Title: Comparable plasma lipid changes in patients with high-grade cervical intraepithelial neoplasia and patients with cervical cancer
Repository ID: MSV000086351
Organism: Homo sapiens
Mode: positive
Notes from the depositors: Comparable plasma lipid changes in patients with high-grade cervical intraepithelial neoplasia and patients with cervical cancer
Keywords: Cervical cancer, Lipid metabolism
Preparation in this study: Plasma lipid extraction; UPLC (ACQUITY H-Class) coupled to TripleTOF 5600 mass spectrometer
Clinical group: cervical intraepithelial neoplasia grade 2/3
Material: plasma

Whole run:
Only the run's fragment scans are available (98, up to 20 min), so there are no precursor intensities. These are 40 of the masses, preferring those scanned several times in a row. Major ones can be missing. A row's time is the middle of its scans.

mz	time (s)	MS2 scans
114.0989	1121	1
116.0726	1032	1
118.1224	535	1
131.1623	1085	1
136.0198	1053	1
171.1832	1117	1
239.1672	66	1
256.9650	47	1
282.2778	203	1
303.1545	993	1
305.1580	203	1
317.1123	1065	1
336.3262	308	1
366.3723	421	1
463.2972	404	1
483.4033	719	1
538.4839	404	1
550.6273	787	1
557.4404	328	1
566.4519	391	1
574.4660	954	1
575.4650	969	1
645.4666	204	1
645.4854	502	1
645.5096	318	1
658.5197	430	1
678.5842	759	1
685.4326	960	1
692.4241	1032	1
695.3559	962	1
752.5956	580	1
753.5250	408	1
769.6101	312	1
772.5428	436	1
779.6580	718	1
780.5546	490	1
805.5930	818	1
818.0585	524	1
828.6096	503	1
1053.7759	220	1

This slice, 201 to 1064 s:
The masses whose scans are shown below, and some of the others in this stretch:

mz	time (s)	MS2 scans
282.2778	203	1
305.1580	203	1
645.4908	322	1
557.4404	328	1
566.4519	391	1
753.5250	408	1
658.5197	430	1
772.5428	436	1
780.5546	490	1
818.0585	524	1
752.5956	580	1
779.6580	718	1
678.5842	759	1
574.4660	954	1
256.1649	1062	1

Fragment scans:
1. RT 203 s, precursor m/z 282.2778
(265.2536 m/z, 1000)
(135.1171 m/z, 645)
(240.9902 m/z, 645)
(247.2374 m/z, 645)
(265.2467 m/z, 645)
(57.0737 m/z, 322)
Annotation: Tentative composition C18H36NO+.

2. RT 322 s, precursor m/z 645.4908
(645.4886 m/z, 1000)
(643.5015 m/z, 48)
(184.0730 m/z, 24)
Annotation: Tentative composition C35H70N2O6P+. This scan alone may not settle the call.

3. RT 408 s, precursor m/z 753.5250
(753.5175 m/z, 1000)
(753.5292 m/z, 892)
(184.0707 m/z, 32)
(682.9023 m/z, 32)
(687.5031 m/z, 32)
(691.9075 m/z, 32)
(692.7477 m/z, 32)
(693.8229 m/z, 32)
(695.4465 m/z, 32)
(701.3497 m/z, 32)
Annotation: Tentative composition C42H75NO8P+. The selected precursor is its M+1 isotope peak.

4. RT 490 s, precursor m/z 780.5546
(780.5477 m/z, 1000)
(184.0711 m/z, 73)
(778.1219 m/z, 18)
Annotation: Tentative composition C44H79NO8P+.

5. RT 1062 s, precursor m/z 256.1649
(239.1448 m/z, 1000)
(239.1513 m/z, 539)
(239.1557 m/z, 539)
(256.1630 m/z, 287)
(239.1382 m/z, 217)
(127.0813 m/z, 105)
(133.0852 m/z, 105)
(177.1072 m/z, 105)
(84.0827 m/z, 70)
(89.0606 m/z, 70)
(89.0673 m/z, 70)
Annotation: Tentative composition C12H22N3O3+. The call may need more than this one scan. Much of the strong signal is not assigned to this ion.

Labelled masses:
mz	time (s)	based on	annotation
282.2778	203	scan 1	tentatively C18H36NO+
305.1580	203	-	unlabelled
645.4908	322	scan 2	tentatively C35H70N2O6P+
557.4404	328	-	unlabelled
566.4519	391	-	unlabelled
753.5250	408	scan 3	perhaps an isotope peak of C42H75NO8P+
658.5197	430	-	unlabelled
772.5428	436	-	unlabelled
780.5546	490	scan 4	tentatively C44H79NO8P+
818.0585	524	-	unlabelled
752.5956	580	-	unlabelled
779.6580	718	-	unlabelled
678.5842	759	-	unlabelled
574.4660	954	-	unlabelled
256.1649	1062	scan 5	tentatively C12H22N3O3+ (the spectrum may be mixed)